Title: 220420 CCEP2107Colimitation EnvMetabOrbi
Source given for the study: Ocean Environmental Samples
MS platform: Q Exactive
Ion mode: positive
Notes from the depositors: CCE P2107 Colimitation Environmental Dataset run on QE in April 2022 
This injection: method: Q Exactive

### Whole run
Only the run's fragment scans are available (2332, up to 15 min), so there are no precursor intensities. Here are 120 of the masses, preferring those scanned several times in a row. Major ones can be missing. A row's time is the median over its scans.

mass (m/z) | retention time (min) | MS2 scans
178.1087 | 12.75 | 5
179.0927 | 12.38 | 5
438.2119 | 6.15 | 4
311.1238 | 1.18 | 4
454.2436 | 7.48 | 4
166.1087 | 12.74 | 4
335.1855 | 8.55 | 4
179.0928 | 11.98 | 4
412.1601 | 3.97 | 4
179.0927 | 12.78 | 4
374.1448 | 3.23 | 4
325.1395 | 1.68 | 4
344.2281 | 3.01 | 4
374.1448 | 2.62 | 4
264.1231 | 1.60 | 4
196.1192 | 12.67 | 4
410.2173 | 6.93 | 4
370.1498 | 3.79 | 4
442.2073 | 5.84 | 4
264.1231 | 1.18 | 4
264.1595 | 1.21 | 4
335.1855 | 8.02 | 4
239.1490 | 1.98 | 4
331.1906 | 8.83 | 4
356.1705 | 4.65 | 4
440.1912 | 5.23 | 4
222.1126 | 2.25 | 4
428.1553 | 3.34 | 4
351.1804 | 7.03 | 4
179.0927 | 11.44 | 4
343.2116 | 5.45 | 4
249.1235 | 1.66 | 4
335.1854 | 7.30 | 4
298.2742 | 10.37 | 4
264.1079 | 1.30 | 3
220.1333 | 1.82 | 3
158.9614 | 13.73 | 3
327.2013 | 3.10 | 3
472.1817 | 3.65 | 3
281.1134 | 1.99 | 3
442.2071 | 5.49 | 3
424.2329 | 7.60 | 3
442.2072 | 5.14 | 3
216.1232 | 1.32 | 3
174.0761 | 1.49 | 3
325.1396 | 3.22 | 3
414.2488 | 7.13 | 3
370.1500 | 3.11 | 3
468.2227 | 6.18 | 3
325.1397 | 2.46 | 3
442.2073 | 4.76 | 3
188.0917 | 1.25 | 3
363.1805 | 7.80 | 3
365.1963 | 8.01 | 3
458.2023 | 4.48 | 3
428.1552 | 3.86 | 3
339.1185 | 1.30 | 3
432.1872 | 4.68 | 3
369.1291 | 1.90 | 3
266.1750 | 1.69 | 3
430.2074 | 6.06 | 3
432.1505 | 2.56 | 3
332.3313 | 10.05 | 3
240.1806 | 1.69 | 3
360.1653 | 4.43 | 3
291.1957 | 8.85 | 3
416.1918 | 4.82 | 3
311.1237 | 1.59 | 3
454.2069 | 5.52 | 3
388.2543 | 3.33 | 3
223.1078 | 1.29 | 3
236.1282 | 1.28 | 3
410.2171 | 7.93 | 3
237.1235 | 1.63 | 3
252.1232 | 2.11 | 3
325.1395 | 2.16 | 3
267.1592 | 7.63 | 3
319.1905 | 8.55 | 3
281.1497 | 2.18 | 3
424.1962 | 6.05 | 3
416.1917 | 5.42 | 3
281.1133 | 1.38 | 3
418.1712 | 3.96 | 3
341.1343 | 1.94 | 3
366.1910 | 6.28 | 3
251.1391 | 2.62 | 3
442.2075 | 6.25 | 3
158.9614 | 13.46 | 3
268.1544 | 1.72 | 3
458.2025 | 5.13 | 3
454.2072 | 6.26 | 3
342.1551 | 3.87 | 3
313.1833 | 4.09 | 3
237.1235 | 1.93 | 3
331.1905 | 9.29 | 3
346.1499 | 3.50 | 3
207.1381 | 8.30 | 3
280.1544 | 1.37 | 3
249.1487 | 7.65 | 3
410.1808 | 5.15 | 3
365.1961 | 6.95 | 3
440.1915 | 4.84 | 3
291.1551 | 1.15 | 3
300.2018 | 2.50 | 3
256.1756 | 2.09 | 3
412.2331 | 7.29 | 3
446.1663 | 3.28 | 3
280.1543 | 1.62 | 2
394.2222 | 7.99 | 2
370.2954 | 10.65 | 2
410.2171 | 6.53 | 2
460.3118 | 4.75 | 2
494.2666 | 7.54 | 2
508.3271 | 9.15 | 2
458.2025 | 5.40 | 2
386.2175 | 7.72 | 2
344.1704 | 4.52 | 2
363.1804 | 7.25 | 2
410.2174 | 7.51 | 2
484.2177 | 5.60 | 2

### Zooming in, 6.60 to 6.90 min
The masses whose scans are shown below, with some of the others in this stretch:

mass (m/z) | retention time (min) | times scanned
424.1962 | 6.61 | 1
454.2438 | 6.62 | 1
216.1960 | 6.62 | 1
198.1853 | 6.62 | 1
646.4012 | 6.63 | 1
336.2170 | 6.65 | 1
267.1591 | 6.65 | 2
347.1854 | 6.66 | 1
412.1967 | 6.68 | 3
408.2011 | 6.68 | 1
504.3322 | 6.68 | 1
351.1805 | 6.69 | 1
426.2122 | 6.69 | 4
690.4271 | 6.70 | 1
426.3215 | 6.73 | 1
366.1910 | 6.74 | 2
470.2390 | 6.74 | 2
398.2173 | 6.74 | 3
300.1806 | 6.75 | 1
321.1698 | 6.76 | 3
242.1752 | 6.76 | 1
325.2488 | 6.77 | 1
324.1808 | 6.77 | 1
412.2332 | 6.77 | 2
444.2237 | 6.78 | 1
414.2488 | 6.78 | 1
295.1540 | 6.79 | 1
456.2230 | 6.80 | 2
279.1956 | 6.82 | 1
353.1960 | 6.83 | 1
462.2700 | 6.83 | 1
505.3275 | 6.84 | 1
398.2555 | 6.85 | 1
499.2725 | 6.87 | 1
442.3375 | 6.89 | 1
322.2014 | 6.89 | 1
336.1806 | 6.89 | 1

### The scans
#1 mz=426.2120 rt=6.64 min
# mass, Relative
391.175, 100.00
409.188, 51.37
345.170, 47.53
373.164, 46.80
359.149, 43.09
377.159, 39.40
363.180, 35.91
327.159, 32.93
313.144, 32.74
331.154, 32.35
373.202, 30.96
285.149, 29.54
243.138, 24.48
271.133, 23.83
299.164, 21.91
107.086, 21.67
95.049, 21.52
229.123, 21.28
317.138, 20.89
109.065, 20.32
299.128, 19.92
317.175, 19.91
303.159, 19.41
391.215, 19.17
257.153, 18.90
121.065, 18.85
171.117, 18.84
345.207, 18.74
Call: Ion C21H32NO8+, likely [M+NH4]+ of C21H28O8; structure open. Confidence 0.94.
Fragment ions:
m/z 95.049 C6H7O+
m/z 107.086 C8H11+
m/z 109.065 C7H9O+
m/z 121.065 C8H9O+
m/z 171.117 C13H15+
m/z 229.123 C15H17O2+
m/z 243.138 C16H19O2+
m/z 257.153 C17H21O2+
m/z 285.149 C18H21O3+
m/z 299.128 C18H19O4+
m/z 299.164 C19H23O3+
m/z 303.159 C18H23O4+
m/z 313.144 C19H21O4+
m/z 317.138 C18H21O5+
m/z 317.175 C19H25O4+
m/z 327.159 C20H23O4+
m/z 331.154 C19H23O5+
m/z 345.170 C20H25O5+
m/z 359.149 C20H23O6+
m/z 363.180 C20H27O6+ loss of CH5NO2
m/z 373.164 C21H25O6+ loss of 2 H2O + NH3
m/z 377.159 C20H25O7+
m/z 391.175 C21H27O7+ loss of H2O + NH3

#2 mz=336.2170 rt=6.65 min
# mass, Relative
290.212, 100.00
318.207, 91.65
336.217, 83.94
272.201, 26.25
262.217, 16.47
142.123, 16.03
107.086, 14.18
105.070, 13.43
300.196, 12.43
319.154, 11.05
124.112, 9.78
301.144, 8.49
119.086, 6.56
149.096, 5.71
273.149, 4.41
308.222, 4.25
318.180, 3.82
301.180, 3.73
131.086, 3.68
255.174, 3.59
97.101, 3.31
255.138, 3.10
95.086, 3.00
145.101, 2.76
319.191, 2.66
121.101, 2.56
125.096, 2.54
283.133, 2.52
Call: Ion formula C19H30NO4+; adduct and structure open. Confidence 1.00.
Fragment ions:
m/z 105.070 C8H9+
m/z 107.086 C8H11+
m/z 119.086 C9H11+
m/z 124.112 C8H14N+
m/z 142.123 C8H16NO+
m/z 149.096 C10H13O+
m/z 262.217 C17H28NO+ loss of C2H2O3
m/z 272.201 C18H26NO+ loss of CH2O2 + H2O
m/z 273.149 C17H21O3+
m/z 290.212 C18H28NO2+ loss of CH2O2
m/z 300.196 C19H26NO2+ loss of 2 H2O
m/z 308.222 C18H30NO3+ loss of CO
m/z 318.207 C19H28NO3+ loss of H2O
m/z 336.217 C19H30NO4+ (precursor)

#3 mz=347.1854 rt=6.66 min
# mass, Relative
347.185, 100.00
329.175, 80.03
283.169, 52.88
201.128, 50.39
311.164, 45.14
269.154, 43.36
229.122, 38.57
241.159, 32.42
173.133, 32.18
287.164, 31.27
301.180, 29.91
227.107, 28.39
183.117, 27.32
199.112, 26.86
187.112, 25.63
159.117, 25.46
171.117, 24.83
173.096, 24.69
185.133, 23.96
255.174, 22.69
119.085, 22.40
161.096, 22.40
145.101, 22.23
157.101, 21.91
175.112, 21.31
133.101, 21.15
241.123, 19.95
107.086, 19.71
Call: Ion formula C20H27O5+; adduct and structure open. Confidence 1.00.
Fragment ions:
m/z 107.086 C8H11+
m/z 119.085 C9H11+
m/z 157.101 C12H13+
m/z 159.117 C12H15+
m/z 161.096 C11H13O+
m/z 171.117 C13H15+
m/z 173.096 C12H13O+
m/z 173.133 C13H17+
m/z 175.112 C12H15O+
m/z 183.117 C14H15+
m/z 185.133 C14H17+
m/z 187.112 C13H15O+
m/z 199.112 C14H15O+
m/z 201.128 C14H17O+
m/z 227.107 C15H15O2+
m/z 229.122 C15H17O2+
m/z 241.123 C16H17O2+
m/z 241.159 C17H21O+
m/z 255.174 C18H23O+ loss of C2H4O4
m/z 269.154 C18H21O2+ loss of C2H6O3
m/z 283.169 C19H23O2+ loss of CH2O2 + H2O
m/z 287.164 C18H23O3+ loss of C2H4O2
m/z 301.180 C19H25O3+ loss of CH2O2
m/z 311.164 C20H23O3+ loss of 2 H2O
m/z 329.175 C20H25O4+ loss of H2O
m/z 347.185 C20H27O5+ (precursor)

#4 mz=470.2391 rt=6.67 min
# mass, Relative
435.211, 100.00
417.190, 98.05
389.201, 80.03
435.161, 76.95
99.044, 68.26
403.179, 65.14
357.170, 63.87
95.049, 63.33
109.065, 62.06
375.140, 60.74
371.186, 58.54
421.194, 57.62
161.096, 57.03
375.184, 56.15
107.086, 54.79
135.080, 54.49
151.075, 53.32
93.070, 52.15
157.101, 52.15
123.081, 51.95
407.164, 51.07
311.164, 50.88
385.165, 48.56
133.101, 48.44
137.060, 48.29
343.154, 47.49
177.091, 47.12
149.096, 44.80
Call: Ion formula C23H36NO9+; adduct and structure open. Confidence 1.00.
Fragment ions:
m/z 93.070 C7H9+
m/z 95.049 C6H7O+
m/z 99.044 C5H7O2+
m/z 107.086 C8H11+
m/z 109.065 C7H9O+
m/z 123.081 C8H11O+
m/z 137.060 C8H9O2+
m/z 149.096 C10H13O+
m/z 151.075 C9H11O2+
m/z 157.101 C12H13+
m/z 161.096 C11H13O+
m/z 177.091 C11H13O2+
m/z 311.164 C20H23O3+
m/z 343.154 C20H23O5+
m/z 357.170 C21H25O5+
m/z 371.186 C22H27O5+
m/z 385.165 C22H25O6+
m/z 417.190 C23H29O7+ loss of 2 H2O + NH3

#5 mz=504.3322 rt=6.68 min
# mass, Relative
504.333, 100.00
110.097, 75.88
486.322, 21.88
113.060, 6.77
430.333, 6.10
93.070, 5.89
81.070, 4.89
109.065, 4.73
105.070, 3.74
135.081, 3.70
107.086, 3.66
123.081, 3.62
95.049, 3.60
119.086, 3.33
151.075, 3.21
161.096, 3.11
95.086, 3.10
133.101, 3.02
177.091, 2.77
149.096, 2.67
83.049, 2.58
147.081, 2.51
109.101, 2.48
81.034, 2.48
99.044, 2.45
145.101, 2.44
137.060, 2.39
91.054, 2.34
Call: Ion formula C29H46NO6+; adduct and structure open. Confidence 1.00.
Fragment ions:
m/z 81.070 C6H9+
m/z 93.070 C7H9+
m/z 95.049 C6H7O+
m/z 95.086 C7H11+
m/z 105.070 C8H9+
m/z 107.086 C8H11+
m/z 109.065 C7H9O+
m/z 110.097 C7H12N+
m/z 113.060 C6H9O2+
m/z 119.086 C9H11+
m/z 123.081 C8H11O+
m/z 151.075 C9H11O2+
m/z 161.096 C11H13O+
m/z 430.333 C27H44NO3+ loss of C2H2O3
m/z 486.322 C29H44NO5+ loss of H2O
m/z 504.333 C29H46NO6+ (precursor)

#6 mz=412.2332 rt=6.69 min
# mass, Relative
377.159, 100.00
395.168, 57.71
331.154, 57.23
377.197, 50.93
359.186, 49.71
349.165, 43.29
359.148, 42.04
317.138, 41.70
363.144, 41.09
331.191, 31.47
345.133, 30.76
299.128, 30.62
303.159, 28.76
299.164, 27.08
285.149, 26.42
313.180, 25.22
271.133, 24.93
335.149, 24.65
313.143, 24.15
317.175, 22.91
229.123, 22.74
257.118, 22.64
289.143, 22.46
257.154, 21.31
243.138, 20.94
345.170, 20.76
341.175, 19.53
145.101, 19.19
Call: Ion C21H34NO7+, likely [M+NH4]+ of C21H30O7; structure open. Confidence 0.96.
Fragment ions:
m/z 285.149 C18H21O3+
m/z 299.128 C18H19O4+
m/z 299.164 C19H23O3+
m/z 303.159 C18H23O4+
m/z 313.143 C19H21O4+
m/z 313.180 C20H25O3+
m/z 317.138 C18H21O5+
m/z 317.175 C19H25O4+
m/z 331.154 C19H23O5+
m/z 331.191 C20H27O4+
m/z 335.149 C18H23O6+
m/z 341.175 C21H25O4+
m/z 345.170 C20H25O5+
m/z 349.165 C19H25O6+
m/z 359.186 C21H27O5+ loss of 2 H2O + NH3

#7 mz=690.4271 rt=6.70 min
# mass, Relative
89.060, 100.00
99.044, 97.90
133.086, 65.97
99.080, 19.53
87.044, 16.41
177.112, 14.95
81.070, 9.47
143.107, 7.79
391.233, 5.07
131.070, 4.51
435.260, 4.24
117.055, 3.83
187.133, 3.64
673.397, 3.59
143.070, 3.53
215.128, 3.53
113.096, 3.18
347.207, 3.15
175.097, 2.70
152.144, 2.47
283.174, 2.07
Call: Ion C31H64NO15+, likely [M+NH4]+ of C31H60O15; structure open. Confidence 0.98. Class: Organooxygen compounds.
Fragment ions:
m/z 81.070 C6H9+
m/z 87.044 C4H7O2+
m/z 89.060 C4H9O2+
m/z 99.044 C5H7O2+
m/z 99.080 C6H11O+
m/z 131.070 C6H11O3+
m/z 143.107 C8H15O2+
m/z 177.112 C8H17O4+
Structure candidates for C31H60O15 [M+NH4]+, most likely first:
C#CCOCCOCCOCCOCCOCCOCCOCCOCCOCCOCCOCCOCCOCCOCCO, p=0.19
C=CC(=O)OCCOCCOCCOCCOCCOCCOCCOCCOCCOCCOCCOCCOCCOCC, p=0.06
not listed, p=0.75

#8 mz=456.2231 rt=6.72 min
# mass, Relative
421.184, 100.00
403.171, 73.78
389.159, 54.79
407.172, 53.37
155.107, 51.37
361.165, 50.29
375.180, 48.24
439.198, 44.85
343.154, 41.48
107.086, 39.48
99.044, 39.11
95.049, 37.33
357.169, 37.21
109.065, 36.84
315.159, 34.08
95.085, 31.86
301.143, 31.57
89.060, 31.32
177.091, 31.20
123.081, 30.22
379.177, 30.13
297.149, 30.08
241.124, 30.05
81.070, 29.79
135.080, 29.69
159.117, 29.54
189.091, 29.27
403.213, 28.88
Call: Ion C22H34NO9+, likely [M+NH4]+ of C22H30O9; structure open. Confidence 0.96.
Fragment ions:
m/z 81.070 C6H9+
m/z 89.060 C4H9O2+
m/z 95.049 C6H7O+
m/z 95.085 C7H11+
m/z 99.044 C5H7O2+
m/z 107.086 C8H11+
m/z 109.065 C7H9O+
m/z 123.081 C8H11O+
m/z 155.107 C9H15O2+
m/z 159.117 C12H15+
m/z 177.091 C11H13O2+
m/z 189.091 C12H13O2+
m/z 241.124 C16H17O2+
m/z 297.149 C19H21O3+
m/z 315.159 C19H23O4+
m/z 343.154 C20H23O5+
m/z 357.169 C21H25O5+
m/z 361.165 C20H25O6+
m/z 375.180 C21H27O6+
m/z 389.159 C21H25O7+
m/z 439.198 C22H31O9+ loss of NH3

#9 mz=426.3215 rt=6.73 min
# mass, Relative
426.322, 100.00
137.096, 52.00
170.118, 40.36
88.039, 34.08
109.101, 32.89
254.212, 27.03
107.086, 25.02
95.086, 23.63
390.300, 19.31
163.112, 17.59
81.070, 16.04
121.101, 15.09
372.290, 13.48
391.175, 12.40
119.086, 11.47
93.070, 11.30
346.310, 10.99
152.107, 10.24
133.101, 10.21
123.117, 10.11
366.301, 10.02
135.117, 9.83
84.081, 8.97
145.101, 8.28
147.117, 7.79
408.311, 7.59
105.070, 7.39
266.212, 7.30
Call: Ion formula C24H44NO5+; adduct and structure open. Confidence 1.00.
Fragment ions:
m/z 81.070 C6H9+
m/z 84.081 C5H10N+
m/z 88.039 C3H6NO2+
m/z 93.070 C7H9+
m/z 95.086 C7H11+
m/z 105.070 C8H9+
m/z 107.086 C8H11+
m/z 109.101 C8H13+
m/z 119.086 C9H11+
m/z 123.117 C9H15+
m/z 135.117 C10H15+
m/z 137.096 C9H13O+
m/z 147.117 C11H15+
m/z 152.107 C9H14NO+
m/z 163.112 C11H15O+
m/z 170.118 C9H16NO2+
m/z 254.212 C15H28NO2+
m/z 266.212 C16H28NO2+
m/z 346.310 C23H40NO+ loss of CH4O4
m/z 366.301 C22H40NO3+ loss of C2H4O2
m/z 372.290 C24H38NO2+ loss of 3 H2O
m/z 390.300 C24H40NO3+ loss of 2 H2O
m/z 408.311 C24H42NO4+ loss of H2O
m/z 426.322 C24H44NO5+ (precursor)

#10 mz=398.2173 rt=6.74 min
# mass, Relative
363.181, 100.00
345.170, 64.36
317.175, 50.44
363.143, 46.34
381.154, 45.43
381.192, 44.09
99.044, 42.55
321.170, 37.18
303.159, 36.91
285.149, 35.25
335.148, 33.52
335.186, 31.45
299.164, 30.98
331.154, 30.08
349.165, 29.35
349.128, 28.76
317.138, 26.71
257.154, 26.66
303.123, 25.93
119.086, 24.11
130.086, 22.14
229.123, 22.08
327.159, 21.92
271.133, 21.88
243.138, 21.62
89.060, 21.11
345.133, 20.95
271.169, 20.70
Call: Ion formula C20H32NO7+; adduct and structure open. Confidence 1.00.
Fragment ions:
m/z 89.060 C4H9O2+
m/z 99.044 C5H7O2+
m/z 119.086 C9H11+
m/z 257.154 C17H21O2+
m/z 271.133 C17H19O3+
m/z 271.169 C18H23O2+
m/z 285.149 C18H21O3+
m/z 299.164 C19H23O3+
m/z 303.123 C17H19O5+
m/z 303.159 C18H23O4+
m/z 317.138 C18H21O5+
m/z 317.175 C19H25O4+
m/z 321.170 C18H25O5+ loss of C2H7NO2
m/z 327.159 C20H23O4+
m/z 331.154 C19H23O5+
m/z 335.148 C18H23O6+
m/z 335.186 C19H27O5+ loss of CH5NO2
m/z 345.170 C20H25O5+ loss of 2 H2O + NH3
m/z 349.165 C19H25O6+
m/z 363.181 C20H27O6+ loss of H2O + NH3
m/z 381.192 C20H29O7+ loss of NH3

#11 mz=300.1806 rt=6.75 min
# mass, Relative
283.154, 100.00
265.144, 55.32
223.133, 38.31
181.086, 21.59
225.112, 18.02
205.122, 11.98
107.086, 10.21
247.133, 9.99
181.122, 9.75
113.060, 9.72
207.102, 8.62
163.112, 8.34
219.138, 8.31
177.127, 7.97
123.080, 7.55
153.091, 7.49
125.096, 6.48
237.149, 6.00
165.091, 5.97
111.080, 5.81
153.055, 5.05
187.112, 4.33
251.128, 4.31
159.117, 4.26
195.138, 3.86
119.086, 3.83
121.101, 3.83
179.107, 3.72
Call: Ion C15H26NO5+, likely [M+NH4]+ of C15H22O5; structure open. Confidence 0.99.
Fragment ions:
m/z 107.086 C8H11+
m/z 111.080 C7H11O+
m/z 113.060 C6H9O2+
m/z 123.080 C8H11O+
m/z 125.096 C8H13O+
m/z 153.055 C8H9O3+
m/z 153.091 C9H13O2+
m/z 159.117 C12H15+
m/z 163.112 C11H15O+
m/z 165.091 C10H13O2+
m/z 177.127 C12H17O+
m/z 181.086 C10H13O3+
m/z 181.122 C11H17O2+
m/z 187.112 C13H15O+
m/z 205.122 C13H17O2+
m/z 207.102 C12H15O3+
m/z 219.138 C14H19O2+
m/z 223.133 C13H19O3+ loss of C2H7NO2
m/z 225.112 C12H17O4+ loss of C3H9NO
m/z 237.149 C14H21O3+ loss of CH5NO2
m/z 247.133 C15H19O3+ loss of 2 H2O + NH3
m/z 251.128 C14H19O4+
m/z 265.144 C15H21O4+ loss of H2O + NH3
m/z 283.154 C15H23O5+ loss of NH3

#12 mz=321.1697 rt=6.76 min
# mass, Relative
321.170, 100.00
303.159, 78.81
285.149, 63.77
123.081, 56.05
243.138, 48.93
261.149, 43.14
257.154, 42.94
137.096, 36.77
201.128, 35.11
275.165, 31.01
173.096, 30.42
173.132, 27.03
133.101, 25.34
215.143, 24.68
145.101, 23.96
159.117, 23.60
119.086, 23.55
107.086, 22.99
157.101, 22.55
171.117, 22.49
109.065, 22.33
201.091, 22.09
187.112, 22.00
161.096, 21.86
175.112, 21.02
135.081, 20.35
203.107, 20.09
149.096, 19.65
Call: Ion formula C18H25O5+; adduct and structure open. Confidence 1.00.
Fragment ions:
m/z 107.086 C8H11+
m/z 109.065 C7H9O+
m/z 119.086 C9H11+
m/z 123.081 C8H11O+
m/z 137.096 C9H13O+
m/z 149.096 C10H13O+
m/z 157.101 C12H13+
m/z 159.117 C12H15+
m/z 161.096 C11H13O+
m/z 171.117 C13H15+
m/z 173.096 C12H13O+
m/z 173.132 C13H17+
m/z 175.112 C12H15O+
m/z 187.112 C13H15O+
m/z 201.091 C13H13O2+
m/z 201.128 C14H17O+
m/z 203.107 C13H15O2+
m/z 215.143 C15H19O+
m/z 243.138 C16H19O2+ loss of C2H6O3
m/z 257.154 C17H21O2+ loss of CH2O2 + H2O
m/z 261.149 C16H21O3+ loss of C2H4O2
m/z 275.165 C17H23O3+ loss of CH2O2
m/z 285.149 C18H21O3+ loss of 2 H2O
m/z 303.159 C18H23O4+ loss of H2O
m/z 321.170 C18H25O5+ (precursor)

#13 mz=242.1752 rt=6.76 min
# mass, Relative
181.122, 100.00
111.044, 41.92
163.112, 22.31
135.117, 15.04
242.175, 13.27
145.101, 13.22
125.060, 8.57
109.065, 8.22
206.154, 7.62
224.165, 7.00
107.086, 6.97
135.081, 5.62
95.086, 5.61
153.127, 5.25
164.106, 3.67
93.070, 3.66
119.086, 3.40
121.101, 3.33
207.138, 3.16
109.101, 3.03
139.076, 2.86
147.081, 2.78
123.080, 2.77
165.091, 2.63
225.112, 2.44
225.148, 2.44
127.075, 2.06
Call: Ion formula C13H24NO3+; adduct and structure open. Confidence 1.00.
Fragment ions:
m/z 95.086 C7H11+
m/z 107.086 C8H11+
m/z 109.065 C7H9O+
m/z 111.044 C6H7O2+
m/z 125.060 C7H9O2+
m/z 135.117 C10H15+
m/z 153.127 C10H17O+ loss of C3H7NO2
m/z 163.112 C11H15O+
m/z 181.122 C11H17O2+ loss of C2H7NO
m/z 206.154 C13H20NO+ loss of 2 H2O
m/z 224.165 C13H22NO2+ loss of H2O
m/z 242.175 C13H24NO3+ (precursor)

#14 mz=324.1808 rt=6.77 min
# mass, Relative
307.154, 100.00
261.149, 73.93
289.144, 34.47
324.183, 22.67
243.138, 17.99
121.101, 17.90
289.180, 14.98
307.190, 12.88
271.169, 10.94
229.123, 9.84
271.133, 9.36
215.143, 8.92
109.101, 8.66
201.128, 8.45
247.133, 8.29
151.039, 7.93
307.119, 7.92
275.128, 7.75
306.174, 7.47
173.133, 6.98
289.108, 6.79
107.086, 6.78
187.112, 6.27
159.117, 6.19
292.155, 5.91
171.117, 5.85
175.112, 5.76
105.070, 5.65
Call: Ion C17H26NO5+, likely [M+NH4]+ of C17H22O5; structure open. Confidence 0.98.
Fragment ions:
m/z 105.070 C8H9+
m/z 107.086 C8H11+
m/z 109.101 C8H13+
m/z 151.039 C8H7O3+
m/z 159.117 C12H15+
m/z 171.117 C13H15+
m/z 173.133 C13H17+
m/z 175.112 C12H15O+
m/z 187.112 C13H15O+
m/z 201.128 C14H17O+
m/z 215.143 C15H19O+
m/z 229.123 C15H17O2+
m/z 243.138 C16H19O2+
m/z 247.133 C15H19O3+ loss of C2H7NO2
m/z 261.149 C16H21O3+ loss of CH5NO2
m/z 271.133 C17H19O3+ loss of 2 H2O + NH3
m/z 275.128 C16H19O4+
m/z 289.144 C17H21O4+ loss of H2O + NH3
m/z 292.155 C16H22NO4+ loss of CH4O
m/z 307.154 C17H23O5+ loss of NH3
m/z 324.183 C17H26NO5+ (precursor)
Structure candidates for C17H22O5 [M+NH4]+, most likely first:
Tenulin, CC1CC2OC(=O)C3(C)C2C(OC3(C)O)C2(C)C(=O)C=CC12, p=0.13
not listed, p=0.87

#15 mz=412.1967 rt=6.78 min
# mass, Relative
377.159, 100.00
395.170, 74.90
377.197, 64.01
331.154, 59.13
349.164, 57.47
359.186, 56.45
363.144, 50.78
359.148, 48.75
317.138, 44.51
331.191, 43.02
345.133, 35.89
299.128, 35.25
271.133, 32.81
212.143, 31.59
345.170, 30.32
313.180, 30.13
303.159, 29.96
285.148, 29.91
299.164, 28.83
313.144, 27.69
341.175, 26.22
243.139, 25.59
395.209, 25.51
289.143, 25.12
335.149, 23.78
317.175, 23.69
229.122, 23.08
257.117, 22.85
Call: Ion formula C20H30NO8+; adduct and structure open. Confidence 1.00.
Fragment ions:
m/z 212.143 C15H18N+
m/z 229.122 C15H17O2+
m/z 243.139 C16H19O2+
m/z 271.133 C17H19O3+
m/z 285.148 C18H21O3+
m/z 289.143 C17H21O4+
m/z 299.128 C18H19O4+
m/z 299.164 C19H23O3+
m/z 303.159 C18H23O4+
m/z 313.144 C19H21O4+
m/z 317.138 C18H21O5+
m/z 317.175 C19H25O4+ loss of CH5NO4
m/z 331.154 C19H23O5+
m/z 335.149 C18H23O6+ loss of C2H7NO2
m/z 345.133 C19H21O6+
m/z 349.164 C19H25O6+ loss of CH5NO2
m/z 363.144 C19H23O7+
m/z 395.170 C20H27O8+ loss of NH3

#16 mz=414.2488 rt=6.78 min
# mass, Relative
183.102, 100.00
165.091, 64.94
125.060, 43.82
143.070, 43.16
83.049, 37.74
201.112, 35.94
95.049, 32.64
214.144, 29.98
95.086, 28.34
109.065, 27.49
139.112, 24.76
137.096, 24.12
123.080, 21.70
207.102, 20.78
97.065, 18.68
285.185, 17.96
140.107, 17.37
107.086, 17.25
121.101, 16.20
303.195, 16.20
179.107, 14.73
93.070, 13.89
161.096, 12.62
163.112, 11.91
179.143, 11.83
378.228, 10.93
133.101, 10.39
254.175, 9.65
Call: Ion formula C21H36NO7+; adduct and structure open. Confidence 1.00.
Fragment ions:
m/z 83.049 C5H7O+
m/z 93.070 C7H9+
m/z 95.049 C6H7O+
m/z 95.086 C7H11+
m/z 97.065 C6H9O+
m/z 107.086 C8H11+
m/z 109.065 C7H9O+
m/z 123.080 C8H11O+
m/z 125.060 C7H9O2+
m/z 137.096 C9H13O+
m/z 139.112 C9H15O+
m/z 140.107 C8H14NO+
m/z 143.070 C7H11O3+
m/z 161.096 C11H13O+
m/z 163.112 C11H15O+
m/z 165.091 C10H13O2+
m/z 179.107 C11H15O2+
m/z 179.143 C12H19O+
m/z 183.102 C10H15O3+
m/z 201.112 C10H17O4+
m/z 207.102 C12H15O3+
m/z 214.144 C11H20NO3+
m/z 254.175 C14H24NO3+
m/z 285.185 C19H25O2+
m/z 303.195 C19H27O3+
m/z 378.228 C21H32NO5+ loss of 2 H2O

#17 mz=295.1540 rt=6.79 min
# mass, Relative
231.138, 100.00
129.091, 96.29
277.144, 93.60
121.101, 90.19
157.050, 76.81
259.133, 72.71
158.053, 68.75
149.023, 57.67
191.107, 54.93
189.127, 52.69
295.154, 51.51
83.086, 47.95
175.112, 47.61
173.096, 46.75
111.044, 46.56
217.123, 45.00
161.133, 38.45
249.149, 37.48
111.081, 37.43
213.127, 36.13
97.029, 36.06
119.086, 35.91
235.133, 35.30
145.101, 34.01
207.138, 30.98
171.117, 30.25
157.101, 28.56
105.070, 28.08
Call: Ion C16H23O5+, likely [M+H]+ of C16H22O5; structure open. Confidence 0.92.
Fragment ions:
m/z 83.086 C6H11+
m/z 97.029 C5H5O2+
m/z 105.070 C8H9+
m/z 111.044 C6H7O2+
m/z 111.081 C7H11O+
m/z 119.086 C9H11+
m/z 129.091 C7H13O2+
m/z 149.023 C8H5O3+
m/z 157.050 C7H9O4+
m/z 157.101 C12H13+
m/z 161.133 C12H17+
m/z 171.117 C13H15+
m/z 173.096 C12H13O+
m/z 175.112 C12H15O+
m/z 189.127 C13H17O+
m/z 191.107 C12H15O2+
m/z 207.138 C13H19O2+ loss of C3H4O3
m/z 213.127 C15H17O+
m/z 217.123 C14H17O2+ loss of C2H6O3
m/z 231.138 C15H19O2+ loss of CH2O2 + H2O
m/z 235.133 C14H19O3+ loss of C2H4O2
m/z 249.149 C15H21O3+ loss of CH2O2
m/z 259.133 C16H19O3+ loss of 2 H2O
m/z 277.144 C16H21O4+ loss of H2O
m/z 295.154 C16H23O5+ (precursor)

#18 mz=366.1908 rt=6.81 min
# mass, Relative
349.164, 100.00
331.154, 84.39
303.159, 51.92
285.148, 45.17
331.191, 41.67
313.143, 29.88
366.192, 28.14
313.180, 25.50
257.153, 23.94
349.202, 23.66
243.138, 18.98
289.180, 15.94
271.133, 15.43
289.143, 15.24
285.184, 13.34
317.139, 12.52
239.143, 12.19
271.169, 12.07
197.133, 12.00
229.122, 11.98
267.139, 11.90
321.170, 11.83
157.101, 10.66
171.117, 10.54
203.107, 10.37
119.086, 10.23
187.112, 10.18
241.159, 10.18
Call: Ion formula C19H28NO6+; adduct and structure open. Confidence 1.00.
Fragment ions:
m/z 119.086 C9H11+
m/z 157.101 C12H13+
m/z 171.117 C13H15+
m/z 187.112 C13H15O+
m/z 197.133 C15H17+
m/z 203.107 C13H15O2+
m/z 229.122 C15H17O2+
m/z 239.143 C17H19O+
m/z 241.159 C17H21O+
m/z 243.138 C16H19O2+
m/z 257.153 C17H21O2+
m/z 267.139 C18H19O2+
m/z 271.133 C17H19O3+
m/z 271.169 C18H23O2+ loss of CH5NO4
m/z 285.148 C18H21O3+
m/z 289.143 C17H21O4+ loss of C2H7NO2
m/z 289.180 C18H25O3+ loss of CH3NO3
m/z 303.159 C18H23O4+ loss of CH5NO2
m/z 313.143 C19H21O4+ loss of 2 H2O + NH3
m/z 317.139 C18H21O5+
m/z 321.170 C18H25O5+ loss of CH3NO
m/z 331.154 C19H23O5+ loss of H2O + NH3
m/z 349.164 C19H25O6+ loss of NH3
m/z 366.192 C19H28NO6+ (precursor)

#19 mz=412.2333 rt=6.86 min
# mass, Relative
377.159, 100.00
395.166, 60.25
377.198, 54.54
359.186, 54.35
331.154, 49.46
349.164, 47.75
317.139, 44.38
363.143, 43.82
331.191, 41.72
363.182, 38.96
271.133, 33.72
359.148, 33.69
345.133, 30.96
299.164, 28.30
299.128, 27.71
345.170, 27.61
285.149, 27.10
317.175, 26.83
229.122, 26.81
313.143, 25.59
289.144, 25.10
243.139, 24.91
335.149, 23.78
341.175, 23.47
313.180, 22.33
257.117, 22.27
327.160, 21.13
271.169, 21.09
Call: Ion C21H34NO7+, likely [M+NH4]+ of C21H30O7; structure open. Confidence 0.97.
Fragment ions:
m/z 271.169 C18H23O2+
m/z 285.149 C18H21O3+
m/z 299.128 C18H19O4+
m/z 299.164 C19H23O3+
m/z 313.143 C19H21O4+
m/z 313.180 C20H25O3+
m/z 317.139 C18H21O5+
m/z 317.175 C19H25O4+
m/z 327.160 C20H23O4+
m/z 331.154 C19H23O5+
m/z 331.191 C20H27O4+
m/z 335.149 C18H23O6+
m/z 341.175 C21H25O4+
m/z 345.170 C20H25O5+
m/z 349.164 C19H25O6+
m/z 359.186 C21H27O5+ loss of 2 H2O + NH3
m/z 363.182 C20H27O6+

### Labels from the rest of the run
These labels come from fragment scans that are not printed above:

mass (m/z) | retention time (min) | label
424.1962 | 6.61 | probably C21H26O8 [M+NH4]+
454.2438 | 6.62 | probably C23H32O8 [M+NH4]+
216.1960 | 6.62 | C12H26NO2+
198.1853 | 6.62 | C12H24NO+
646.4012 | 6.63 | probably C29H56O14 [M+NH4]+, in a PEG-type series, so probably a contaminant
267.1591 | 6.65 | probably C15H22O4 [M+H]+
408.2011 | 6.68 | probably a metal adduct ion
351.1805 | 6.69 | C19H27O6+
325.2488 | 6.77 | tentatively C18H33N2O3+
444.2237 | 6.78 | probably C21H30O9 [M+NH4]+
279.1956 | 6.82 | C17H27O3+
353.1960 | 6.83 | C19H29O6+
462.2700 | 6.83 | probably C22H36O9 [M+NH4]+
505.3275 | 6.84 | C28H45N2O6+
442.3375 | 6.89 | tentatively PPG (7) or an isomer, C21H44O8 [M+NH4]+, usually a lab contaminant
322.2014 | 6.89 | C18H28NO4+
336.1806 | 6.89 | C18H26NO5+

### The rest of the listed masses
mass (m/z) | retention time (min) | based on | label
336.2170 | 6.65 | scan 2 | C19H30NO4+
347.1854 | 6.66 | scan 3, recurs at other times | C20H27O5+ (perhaps background, or a peak's tail)
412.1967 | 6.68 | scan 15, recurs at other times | C20H30NO8+ (perhaps background, or a peak's tail)
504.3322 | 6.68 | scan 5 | C29H46NO6+
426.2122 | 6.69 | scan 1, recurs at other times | probably C21H28O8 [M+NH4]+ (perhaps background, or a peak's tail)
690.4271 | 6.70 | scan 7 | probably C31H60O15 [M+NH4]+, in a PEG-type series, so probably a contaminant
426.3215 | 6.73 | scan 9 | C24H44NO5+
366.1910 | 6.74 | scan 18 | C19H28NO6+
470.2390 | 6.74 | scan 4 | C23H36NO9+
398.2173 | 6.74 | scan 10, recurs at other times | C20H32NO7+ (perhaps background, or a peak's tail)
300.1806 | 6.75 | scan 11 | probably C15H22O5 [M+NH4]+
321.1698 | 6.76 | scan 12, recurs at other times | C18H25O5+ (perhaps background, or a peak's tail)
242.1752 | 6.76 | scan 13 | C13H24NO3+
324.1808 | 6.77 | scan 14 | probably C17H22O5 [M+NH4]+
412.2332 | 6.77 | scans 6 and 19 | probably C21H30O7 [M+NH4]+
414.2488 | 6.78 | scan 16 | C21H36NO7+
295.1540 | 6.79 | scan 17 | probably C16H22O5 [M+H]+
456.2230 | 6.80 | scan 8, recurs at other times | probably C22H30O9 [M+NH4]+ (perhaps background, or a peak's tail)
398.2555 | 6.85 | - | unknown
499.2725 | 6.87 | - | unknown